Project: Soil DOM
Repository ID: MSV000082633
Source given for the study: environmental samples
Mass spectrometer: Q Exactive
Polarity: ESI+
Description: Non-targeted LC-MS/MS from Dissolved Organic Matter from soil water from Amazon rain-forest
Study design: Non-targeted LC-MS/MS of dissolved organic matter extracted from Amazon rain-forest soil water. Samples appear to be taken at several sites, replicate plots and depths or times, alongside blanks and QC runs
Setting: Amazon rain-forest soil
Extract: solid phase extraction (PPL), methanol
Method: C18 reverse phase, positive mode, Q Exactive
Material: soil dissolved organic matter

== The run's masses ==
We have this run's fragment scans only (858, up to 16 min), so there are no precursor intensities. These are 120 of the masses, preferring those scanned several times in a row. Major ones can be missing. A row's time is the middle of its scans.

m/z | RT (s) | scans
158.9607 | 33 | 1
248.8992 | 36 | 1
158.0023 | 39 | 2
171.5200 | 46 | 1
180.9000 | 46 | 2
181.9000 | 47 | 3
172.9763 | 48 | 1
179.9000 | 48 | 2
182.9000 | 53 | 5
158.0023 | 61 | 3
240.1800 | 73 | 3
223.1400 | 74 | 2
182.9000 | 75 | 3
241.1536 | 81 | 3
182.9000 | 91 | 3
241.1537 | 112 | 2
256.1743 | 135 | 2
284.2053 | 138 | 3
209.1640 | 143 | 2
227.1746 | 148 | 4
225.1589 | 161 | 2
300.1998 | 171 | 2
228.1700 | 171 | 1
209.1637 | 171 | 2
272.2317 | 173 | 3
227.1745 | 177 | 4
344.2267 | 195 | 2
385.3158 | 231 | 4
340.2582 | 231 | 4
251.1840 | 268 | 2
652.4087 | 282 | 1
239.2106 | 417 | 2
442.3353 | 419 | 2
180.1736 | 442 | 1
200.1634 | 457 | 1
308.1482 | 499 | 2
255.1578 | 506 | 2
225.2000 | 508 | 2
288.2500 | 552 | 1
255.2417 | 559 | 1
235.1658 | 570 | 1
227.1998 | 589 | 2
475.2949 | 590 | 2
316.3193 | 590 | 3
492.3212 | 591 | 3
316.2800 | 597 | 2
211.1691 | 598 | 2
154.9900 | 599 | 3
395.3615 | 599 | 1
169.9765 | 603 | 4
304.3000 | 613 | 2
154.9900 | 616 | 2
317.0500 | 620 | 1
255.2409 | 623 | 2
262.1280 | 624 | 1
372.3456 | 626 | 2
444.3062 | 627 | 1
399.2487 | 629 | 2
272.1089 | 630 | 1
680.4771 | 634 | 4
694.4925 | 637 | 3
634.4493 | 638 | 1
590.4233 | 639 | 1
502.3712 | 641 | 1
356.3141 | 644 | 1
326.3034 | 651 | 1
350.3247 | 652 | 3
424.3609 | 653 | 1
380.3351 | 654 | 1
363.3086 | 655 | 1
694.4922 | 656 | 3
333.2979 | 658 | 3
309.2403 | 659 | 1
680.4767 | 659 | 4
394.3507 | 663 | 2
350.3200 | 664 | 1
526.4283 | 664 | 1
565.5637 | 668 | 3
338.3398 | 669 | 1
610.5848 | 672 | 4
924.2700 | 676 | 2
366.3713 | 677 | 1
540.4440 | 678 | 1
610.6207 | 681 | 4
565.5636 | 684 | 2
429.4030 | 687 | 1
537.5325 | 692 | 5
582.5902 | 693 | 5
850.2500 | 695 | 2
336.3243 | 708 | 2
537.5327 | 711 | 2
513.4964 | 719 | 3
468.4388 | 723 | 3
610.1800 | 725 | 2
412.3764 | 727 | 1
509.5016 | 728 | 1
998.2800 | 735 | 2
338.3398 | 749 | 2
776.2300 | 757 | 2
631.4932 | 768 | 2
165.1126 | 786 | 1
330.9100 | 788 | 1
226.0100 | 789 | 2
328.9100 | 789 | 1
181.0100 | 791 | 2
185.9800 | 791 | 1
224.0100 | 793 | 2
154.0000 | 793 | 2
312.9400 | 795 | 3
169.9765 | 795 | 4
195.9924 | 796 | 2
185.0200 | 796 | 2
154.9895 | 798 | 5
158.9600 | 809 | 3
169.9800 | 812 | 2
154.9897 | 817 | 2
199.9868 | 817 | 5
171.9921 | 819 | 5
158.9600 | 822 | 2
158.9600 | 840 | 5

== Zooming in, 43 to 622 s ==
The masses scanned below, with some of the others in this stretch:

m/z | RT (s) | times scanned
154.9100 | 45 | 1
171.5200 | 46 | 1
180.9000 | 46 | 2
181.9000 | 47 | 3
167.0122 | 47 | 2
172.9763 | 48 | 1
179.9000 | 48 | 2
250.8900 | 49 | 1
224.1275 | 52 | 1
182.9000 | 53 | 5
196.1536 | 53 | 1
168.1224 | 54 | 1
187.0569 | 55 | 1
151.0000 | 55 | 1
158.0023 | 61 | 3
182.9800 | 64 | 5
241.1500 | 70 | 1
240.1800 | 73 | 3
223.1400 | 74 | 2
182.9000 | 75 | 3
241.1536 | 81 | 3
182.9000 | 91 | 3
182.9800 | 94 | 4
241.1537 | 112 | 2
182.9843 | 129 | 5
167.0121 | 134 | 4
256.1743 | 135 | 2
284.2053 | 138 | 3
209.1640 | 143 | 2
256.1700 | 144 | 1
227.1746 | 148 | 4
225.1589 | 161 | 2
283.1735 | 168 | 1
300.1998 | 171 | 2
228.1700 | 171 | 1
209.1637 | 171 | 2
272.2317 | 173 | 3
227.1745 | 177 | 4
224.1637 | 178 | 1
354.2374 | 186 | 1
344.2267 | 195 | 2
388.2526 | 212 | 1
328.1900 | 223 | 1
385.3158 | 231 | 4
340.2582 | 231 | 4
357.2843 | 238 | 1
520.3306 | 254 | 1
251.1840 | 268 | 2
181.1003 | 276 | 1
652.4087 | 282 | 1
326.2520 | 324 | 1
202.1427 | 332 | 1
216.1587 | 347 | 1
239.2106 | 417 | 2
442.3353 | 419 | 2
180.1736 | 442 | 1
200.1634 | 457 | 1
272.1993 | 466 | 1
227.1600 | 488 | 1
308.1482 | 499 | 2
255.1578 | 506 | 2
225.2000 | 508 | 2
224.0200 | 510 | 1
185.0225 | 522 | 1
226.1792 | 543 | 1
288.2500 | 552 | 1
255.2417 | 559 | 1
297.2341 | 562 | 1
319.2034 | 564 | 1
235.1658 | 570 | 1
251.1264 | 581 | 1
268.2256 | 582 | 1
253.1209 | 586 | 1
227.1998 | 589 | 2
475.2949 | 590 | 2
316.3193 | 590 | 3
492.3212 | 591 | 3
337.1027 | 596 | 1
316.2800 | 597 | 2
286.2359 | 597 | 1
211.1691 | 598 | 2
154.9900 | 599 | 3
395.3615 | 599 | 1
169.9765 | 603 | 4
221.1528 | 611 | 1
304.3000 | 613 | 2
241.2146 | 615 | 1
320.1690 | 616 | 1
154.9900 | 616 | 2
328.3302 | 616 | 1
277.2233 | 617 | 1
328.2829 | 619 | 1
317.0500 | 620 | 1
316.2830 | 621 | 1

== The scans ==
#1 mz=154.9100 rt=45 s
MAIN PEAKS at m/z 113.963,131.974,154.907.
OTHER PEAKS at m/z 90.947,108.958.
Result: Reads as inorganic or metal-containing ion. Estimated probability 0.80.

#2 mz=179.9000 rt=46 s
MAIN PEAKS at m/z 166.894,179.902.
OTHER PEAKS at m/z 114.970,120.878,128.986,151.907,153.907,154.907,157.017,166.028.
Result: Reads as inorganic or metal-containing ion. Estimated probability 0.80.

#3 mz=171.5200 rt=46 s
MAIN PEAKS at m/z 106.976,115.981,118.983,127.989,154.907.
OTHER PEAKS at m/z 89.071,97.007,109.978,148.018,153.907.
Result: Reads as inorganic or metal-containing ion. Estimated probability 0.80.

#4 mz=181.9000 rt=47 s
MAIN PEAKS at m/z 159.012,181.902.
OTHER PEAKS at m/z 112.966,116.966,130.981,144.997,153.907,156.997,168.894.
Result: Reads as inorganic or metal-containing ion. Estimated probability 0.80.

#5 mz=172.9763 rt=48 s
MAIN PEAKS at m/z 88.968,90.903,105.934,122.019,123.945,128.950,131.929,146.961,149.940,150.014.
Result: Reads as inorganic or metal-containing ion. Estimated probability 0.80.

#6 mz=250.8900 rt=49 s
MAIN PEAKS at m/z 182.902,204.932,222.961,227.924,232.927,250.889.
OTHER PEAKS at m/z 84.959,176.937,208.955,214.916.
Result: Reads as inorganic or metal-containing ion. Estimated probability 0.80.

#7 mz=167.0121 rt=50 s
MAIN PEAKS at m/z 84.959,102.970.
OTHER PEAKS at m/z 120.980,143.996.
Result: Reads as inorganic or metal-containing ion. Estimated probability 0.80.

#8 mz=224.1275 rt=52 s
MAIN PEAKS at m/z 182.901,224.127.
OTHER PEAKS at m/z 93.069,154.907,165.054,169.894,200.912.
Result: Ion formula C12H18NO3+; adduct and structure open. A better scan would help confirm this. Much of the strong signal is not assigned to this ion.

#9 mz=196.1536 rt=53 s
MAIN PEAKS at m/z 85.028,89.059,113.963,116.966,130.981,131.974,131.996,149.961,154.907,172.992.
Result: Tentative composition C8H22NO4+. A better scan would help confirm this. Much of the strong signal is not assigned to this ion.

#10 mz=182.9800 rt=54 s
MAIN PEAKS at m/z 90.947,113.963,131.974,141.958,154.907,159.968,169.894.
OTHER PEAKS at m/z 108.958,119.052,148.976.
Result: Reads as inorganic or metal-containing ion. Estimated probability 0.80.

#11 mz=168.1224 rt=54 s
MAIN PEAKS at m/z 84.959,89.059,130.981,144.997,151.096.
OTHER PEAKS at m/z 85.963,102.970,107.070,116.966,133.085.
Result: [M+NH4]+ of C6H14O4, probably Triethylene glycol, OCCOCCOCCO. Estimated probability 0.80.
Fragment ions: 89.059 C4H9O2+; 107.070 C4H11O3+ loss of C2H7NO; 133.085 C6H13O3+ loss of H2O + NH3; 151.096 C6H15O4+ loss of NH3
Ranked candidates for C6H14O4 [M+NH4]+: Triethylene glycol, OCCOCCOCCO, p=0.80; not listed, p=0.20

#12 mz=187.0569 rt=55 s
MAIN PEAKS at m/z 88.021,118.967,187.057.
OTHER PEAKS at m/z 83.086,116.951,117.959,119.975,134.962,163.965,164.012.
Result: Tentative composition C6H12NaO5+. The call may need more than this one scan.

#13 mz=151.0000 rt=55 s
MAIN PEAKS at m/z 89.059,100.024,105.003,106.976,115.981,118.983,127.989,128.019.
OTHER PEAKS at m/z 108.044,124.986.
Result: Not annotated.

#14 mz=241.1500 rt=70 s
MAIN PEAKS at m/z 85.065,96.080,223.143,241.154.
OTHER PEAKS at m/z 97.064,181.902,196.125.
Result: No annotation.

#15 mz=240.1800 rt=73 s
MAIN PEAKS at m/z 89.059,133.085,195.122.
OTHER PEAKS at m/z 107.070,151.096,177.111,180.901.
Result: [M+NH4]+ of C10H22O5, probably 3,6,9,12-Tetraoxatetradecan-1-ol, CCOCCOCCOCCOCCO. Estimated probability 0.73.
Fragment ions: 89.059 C4H9O2+; 107.070 C4H11O3+ loss of C6H15NO2; 151.096 C6H15O4+ loss of C4H11NO; 177.111 C8H17O4+; 195.122 C8H19O5+ loss of C2H7N
Ranked candidates for C10H22O5 [M+NH4]+: 3,6,9,12-Tetraoxatetradecan-1-ol, CCOCCOCCOCCOCCO, p=0.73; not listed, p=0.27

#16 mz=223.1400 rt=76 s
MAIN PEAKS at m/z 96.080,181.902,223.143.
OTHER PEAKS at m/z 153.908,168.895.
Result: Tentative composition C12H19N2O2+. Estimated probability 0.72.
Fragment ions: 96.080 C6H10N+ loss of C6H9NO2; 223.143 precursor

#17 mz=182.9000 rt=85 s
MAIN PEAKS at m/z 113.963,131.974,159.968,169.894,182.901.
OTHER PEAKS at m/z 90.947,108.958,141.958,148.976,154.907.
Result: Reads as inorganic or metal-containing ion. Estimated probability 0.80.

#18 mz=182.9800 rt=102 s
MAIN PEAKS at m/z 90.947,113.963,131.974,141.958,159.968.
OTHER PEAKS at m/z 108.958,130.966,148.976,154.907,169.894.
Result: Reads as inorganic or metal-containing ion. Estimated probability 0.80.

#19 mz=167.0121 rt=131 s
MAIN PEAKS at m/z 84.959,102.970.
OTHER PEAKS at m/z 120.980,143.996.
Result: Reads as inorganic or metal-containing ion. Estimated probability 0.80.

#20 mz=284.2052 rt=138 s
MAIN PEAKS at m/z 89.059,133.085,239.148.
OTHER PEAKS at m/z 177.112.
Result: Tentatively 3,6,9,12,15-Pentaoxaheptadecan-1-ol, CCOCCOCCOCCOCCOCCO (C12H26O6, [M+NH4]+). Estimated probability 0.55.
Fragment ions: 89.059 C4H9O2+; 133.085 C6H13O3+; 239.148 C10H23O6+ loss of C2H7N
Ranked candidates for C12H26O6 [M+NH4]+: 3,6,9,12,15-Pentaoxaheptadecan-1-ol, CCOCCOCCOCCOCCOCCO, p=0.55; not listed, p=0.45

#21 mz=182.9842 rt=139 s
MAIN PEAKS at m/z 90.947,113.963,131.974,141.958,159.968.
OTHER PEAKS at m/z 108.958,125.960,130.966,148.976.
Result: Reads as iron adduct ion (FeC5H7N2O2+). Estimated probability 0.91.

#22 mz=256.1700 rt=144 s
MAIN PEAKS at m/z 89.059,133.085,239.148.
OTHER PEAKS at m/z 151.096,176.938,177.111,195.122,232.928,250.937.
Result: No annotation.

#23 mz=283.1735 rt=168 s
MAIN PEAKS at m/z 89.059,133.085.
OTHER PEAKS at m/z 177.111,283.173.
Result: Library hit: Hexaethylene glycol; C12H26O7; [M+H]+; OCCOCCOCCOCCOCCOCCO.
Fragment ions: 89.059 C4H9O2+ loss of C8H18O5; 133.085 C6H13O3+ loss of C6H14O4; 177.111 C8H17O4+ loss of C4H10O3; 283.173 precursor

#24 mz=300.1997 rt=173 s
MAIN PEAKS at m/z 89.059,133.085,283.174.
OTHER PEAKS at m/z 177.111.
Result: Elutes with scan 23, and the two masses fit one molecule, C12H26O7, as [M+H]+ there and [M+NH4]+ here. [M+NH4]+ of C12H26O7: Hexaethylene glycol, OCCOCCOCCOCCOCCOCCO. Estimated probability 0.95. Class: Organooxygen compounds.
Fragment ions: 89.059 C4H9O2+; 133.085 C6H13O3+; 283.174 C12H27O7+ loss of NH3
Ranked candidates for C12H26O7 [M+NH4]+: Hexaethylene glycol, OCCOCCOCCOCCOCCOCCO, p=0.95; not listed, p=0.05

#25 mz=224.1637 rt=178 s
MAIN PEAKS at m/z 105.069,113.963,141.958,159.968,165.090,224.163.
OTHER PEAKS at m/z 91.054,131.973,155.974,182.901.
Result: Ion formula C13H22NO2+; adduct and structure open. Estimated probability 1.00.
Fragment ions: 91.054 C7H7+ loss of C6H15NO2; 105.069 C8H9+ loss of C5H13NO2; 165.090 C10H13O2+ loss of C3H9N; 224.163 precursor

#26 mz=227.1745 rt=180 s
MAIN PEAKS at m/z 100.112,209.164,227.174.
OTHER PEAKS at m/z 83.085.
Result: Ion formula C12H23N2O2+; adduct and structure open. Estimated probability 1.00.
Fragment ions: 83.085 C6H11+ loss of C6H12N2O2; 100.112 C6H14N+ loss of C6H9NO2; 209.164 C12H21N2O+ loss of H2O; 227.174 precursor

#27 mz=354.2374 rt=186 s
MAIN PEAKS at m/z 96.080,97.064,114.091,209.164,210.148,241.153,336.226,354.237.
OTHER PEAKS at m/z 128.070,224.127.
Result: Ion formula C18H32N3O4+; adduct and structure open. Estimated probability 0.97.
Fragment ions: 96.080 C6H10N+; 97.064 C6H9O+; 114.091 C6H12NO+; 128.070 C6H10NO2+; 209.164 C12H21N2O+ loss of C6H11NO3; 210.148 C12H20NO2+ loss of C6H12N2O2; 224.127 C12H18NO3+ loss of C6H14N2O; 241.153 C12H21N2O3+ loss of C6H11NO; 336.226 C18H30N3O3+ loss of H2O; 354.237 precursor

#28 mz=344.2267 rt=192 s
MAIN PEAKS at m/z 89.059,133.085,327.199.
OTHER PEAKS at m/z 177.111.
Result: [M+NH4]+ of C14H30O8: heptaethylene glycol, OCCOCCOCCOCCOCCOCCOCCO. Estimated probability 0.96.
Fragment ions: 89.059 C4H9O2+; 133.085 C6H13O3+; 177.111 C8H17O4+; 327.199 C14H31O8+ loss of NH3
Ranked candidates for C14H30O8 [M+NH4]+: heptaethylene glycol, OCCOCCOCCOCCOCCOCCOCCO, p=0.96; not listed, p=0.04

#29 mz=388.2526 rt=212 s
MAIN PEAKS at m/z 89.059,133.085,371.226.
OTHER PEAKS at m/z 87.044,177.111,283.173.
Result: [M+NH4]+ of C16H34O9: Octaethylene glycol, OCCOCCOCCOCCOCCOCCOCCOCCO. Estimated probability 0.92.
Fragment ions: 87.044 C4H7O2+; 89.059 C4H9O2+; 133.085 C6H13O3+; 177.111 C8H17O4+; 283.173 C12H27O7+ loss of C4H11NO2; 371.226 C16H35O9+ loss of NH3
Ranked candidates for C16H34O9 [M+NH4]+: Octaethylene glycol, OCCOCCOCCOCCOCCOCCOCCOCCO, p=0.92; not listed, p=0.08

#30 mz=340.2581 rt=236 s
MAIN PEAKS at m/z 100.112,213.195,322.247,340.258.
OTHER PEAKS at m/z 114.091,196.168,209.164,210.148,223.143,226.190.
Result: Ion formula C18H34N3O3+; adduct and structure open. Estimated probability 0.97.
Fragment ions: 100.112 C6H14N+; 114.091 C6H12NO+; 196.168 C12H22NO+ loss of C6H12N2O2; 209.164 C12H21N2O+ loss of C6H13NO2; 210.148 C12H20NO2+ loss of C6H14N2O; 213.195 C12H25N2O+ loss of C6H9NO2; 223.143 C12H19N2O2+ loss of C6H15NO; 226.190 C12H24N3O+ loss of C6H10O2; 322.247 C18H32N3O2+ loss of H2O; 340.258 precursor

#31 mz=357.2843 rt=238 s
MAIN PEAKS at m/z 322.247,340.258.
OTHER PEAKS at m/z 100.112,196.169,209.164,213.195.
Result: Ion formula C18H37N4O3+; adduct and structure open. Estimated probability 0.99.
Fragment ions: 100.112 C6H14N+; 196.169 C12H22NO+ loss of C6H15N3O2; 209.164 C12H21N2O+ loss of C6H16N2O2; 213.195 C12H25N2O+ loss of C6H12N2O2; 322.247 C18H32N3O2+ loss of H2O + NH3; 340.258 C18H34N3O3+ loss of NH3

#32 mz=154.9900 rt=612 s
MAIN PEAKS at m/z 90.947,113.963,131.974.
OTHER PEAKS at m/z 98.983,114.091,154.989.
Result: Reads as iron adduct ion (FeC4H7N2O+). Estimated probability 0.92.

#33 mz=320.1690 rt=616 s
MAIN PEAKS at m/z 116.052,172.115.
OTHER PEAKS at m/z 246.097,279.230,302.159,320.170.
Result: Tentative composition C15H30NO2S2+. Estimated probability 0.68.
Fragment ions: 116.052 C5H10NS+; 172.115 C9H18NS+ loss of C6H12O2S; 246.097 C11H20NOS2+ loss of C4H10O; 302.159 C15H28NOS2+ loss of H2O; 320.170 precursor
Ranked candidates for C15H29NO2S2 [M+H]+: butyl 2-(dibutylcarbamothioylsulfanyl)acetate, CCCCOC(=O)CSC(=S)N(CCCC)CCCC, p=0.12; not listed, p=0.88

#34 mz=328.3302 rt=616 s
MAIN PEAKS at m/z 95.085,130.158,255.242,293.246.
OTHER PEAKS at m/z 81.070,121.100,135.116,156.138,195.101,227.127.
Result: By mass alone: 156.138 C9H18NO+, 130.158 C8H20N+, 121.100 C9H13+, 95.085 C7H11+, 81.070 C6H9+.

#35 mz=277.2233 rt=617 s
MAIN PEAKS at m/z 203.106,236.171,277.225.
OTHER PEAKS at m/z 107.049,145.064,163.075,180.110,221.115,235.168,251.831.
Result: Ion formula C15H30N2NaO+; adduct and structure open. This ion alone may not settle the call. Much of the strong signal is not assigned to this ion.

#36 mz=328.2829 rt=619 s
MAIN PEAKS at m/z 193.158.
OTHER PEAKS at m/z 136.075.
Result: Tentative composition C19H38NO3+. A better scan would help confirm this. Much of the strong signal is not assigned to this ion.

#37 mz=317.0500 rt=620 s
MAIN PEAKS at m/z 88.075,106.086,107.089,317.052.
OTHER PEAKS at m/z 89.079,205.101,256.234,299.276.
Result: By mass alone: 106.086 C4H12NO2+, 88.075 C4H10NO+.

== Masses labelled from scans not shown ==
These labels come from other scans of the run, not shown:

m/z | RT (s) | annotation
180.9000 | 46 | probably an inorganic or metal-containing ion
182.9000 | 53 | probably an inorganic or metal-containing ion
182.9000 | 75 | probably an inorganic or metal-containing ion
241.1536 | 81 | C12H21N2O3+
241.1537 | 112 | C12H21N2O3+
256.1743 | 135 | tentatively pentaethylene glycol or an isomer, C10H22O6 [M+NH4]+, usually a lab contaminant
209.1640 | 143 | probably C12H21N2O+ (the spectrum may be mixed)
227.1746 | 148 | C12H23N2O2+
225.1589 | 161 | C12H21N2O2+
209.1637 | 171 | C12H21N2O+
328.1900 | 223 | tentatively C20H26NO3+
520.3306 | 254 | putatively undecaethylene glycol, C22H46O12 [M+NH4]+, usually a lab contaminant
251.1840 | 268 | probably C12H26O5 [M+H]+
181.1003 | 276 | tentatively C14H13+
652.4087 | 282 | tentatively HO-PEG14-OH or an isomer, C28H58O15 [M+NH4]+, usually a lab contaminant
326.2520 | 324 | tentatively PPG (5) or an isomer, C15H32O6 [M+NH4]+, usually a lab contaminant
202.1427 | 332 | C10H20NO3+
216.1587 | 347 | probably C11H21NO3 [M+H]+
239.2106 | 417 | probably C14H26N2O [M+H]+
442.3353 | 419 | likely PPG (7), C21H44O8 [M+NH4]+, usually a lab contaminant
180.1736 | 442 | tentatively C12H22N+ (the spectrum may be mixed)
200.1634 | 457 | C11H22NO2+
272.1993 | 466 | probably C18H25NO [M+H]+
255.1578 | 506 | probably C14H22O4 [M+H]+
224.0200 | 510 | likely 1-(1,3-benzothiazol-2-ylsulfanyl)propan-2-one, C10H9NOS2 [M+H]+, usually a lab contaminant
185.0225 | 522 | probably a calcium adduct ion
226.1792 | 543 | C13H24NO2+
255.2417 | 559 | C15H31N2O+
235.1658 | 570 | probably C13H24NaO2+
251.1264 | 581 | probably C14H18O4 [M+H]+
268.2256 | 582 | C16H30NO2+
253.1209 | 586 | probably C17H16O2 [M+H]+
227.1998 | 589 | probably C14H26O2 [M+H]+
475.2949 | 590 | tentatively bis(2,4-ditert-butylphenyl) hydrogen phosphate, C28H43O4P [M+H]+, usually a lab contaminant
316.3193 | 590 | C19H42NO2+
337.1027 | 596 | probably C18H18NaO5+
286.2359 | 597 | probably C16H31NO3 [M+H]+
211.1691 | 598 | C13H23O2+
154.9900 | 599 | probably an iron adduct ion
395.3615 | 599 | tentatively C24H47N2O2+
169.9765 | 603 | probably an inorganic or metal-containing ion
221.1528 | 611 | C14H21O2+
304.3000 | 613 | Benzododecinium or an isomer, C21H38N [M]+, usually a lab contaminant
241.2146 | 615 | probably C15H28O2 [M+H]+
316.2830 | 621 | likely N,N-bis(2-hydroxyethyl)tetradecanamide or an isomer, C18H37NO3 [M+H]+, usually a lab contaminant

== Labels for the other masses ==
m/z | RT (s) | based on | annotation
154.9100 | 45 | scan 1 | probably an inorganic or metal-containing ion
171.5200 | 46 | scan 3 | probably an inorganic or metal-containing ion
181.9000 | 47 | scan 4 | probably an inorganic or metal-containing ion
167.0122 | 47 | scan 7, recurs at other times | probably an inorganic or metal-containing ion (perhaps background, or a peak's tail)
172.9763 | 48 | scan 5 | probably an inorganic or metal-containing ion
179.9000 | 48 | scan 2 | probably an inorganic or metal-containing ion
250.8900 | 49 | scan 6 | probably an inorganic or metal-containing ion
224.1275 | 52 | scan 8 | probably C12H18NO3+ (the spectrum may be mixed)
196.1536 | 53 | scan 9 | tentatively C8H22NO4+ (the spectrum may be mixed)
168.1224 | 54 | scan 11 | likely Triethylene glycol, C6H14O4 [M+NH4]+, usually a lab contaminant
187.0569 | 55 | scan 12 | tentatively C6H12NaO5+
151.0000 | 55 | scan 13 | unassigned
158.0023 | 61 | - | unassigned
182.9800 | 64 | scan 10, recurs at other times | probably an inorganic or metal-containing ion (perhaps background, or a peak's tail)
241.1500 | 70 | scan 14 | unassigned
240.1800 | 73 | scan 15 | likely 3,6,9,12-Tetraoxatetradecan-1-ol, C10H22O5 [M+NH4]+, usually a lab contaminant
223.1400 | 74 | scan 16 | tentatively C12H19N2O2+
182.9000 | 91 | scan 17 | probably an inorganic or metal-containing ion
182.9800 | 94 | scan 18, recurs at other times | probably an inorganic or metal-containing ion (perhaps background, or a peak's tail)
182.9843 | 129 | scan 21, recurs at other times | probably an iron adduct ion (perhaps background, or a peak's tail)
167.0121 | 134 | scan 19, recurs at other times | probably an inorganic or metal-containing ion (perhaps background, or a peak's tail)
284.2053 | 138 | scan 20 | tentatively 3,6,9,12,15-Pentaoxaheptadecan-1-ol, C12H26O6 [M+NH4]+, usually a lab contaminant
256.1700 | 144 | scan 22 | unassigned
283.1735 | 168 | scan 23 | putatively Hexaethylene glycol, C12H26O7 [M+H]+, usually a lab contaminant
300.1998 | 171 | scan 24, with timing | probably [M+NH4]+ of the molecule that gives 283.1735 (putatively Hexaethylene glycol), usually a lab contaminant
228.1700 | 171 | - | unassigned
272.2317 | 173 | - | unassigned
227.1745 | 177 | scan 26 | C12H23N2O2+
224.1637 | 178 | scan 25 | C13H22NO2+
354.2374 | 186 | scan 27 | C18H32N3O4+
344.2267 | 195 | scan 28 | heptaethylene glycol, C14H30O8 [M+NH4]+, usually a lab contaminant
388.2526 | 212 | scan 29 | Octaethylene glycol, C16H34O9 [M+NH4]+, usually a lab contaminant
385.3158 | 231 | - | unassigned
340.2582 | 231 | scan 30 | C18H34N3O3+
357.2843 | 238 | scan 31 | C18H37N4O3+
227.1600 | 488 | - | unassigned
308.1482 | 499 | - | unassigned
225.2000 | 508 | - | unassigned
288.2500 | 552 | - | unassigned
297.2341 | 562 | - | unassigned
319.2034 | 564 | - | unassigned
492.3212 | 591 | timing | probably [M+NH4]+ of the molecule that gives 475.2949 (C28H43O4P), usually a lab contaminant
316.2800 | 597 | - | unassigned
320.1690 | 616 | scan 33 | tentatively C15H30NO2S2+
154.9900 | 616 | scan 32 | probably an iron adduct ion
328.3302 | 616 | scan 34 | unassigned
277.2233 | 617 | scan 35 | probably C15H30N2NaO+ (the spectrum may be mixed)
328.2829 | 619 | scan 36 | tentatively C19H38NO3+ (the spectrum may be mixed)
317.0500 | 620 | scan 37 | unassigned

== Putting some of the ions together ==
- At 168 s, 2 masses probably come from one molecule, putatively Hexaethylene glycol (C12H26O7), usually a lab contaminant: 283.1735 [M+H]+ and 300.1998 [M+NH4]+.
- At 590 s, 2 masses probably come from one molecule, tentatively bis(2,4-ditert-butylphenyl) hydrogen phosphate (C28H43O4P), usually a lab contaminant: 475.2949 [M+H]+ and 492.3212 [M+NH4]+.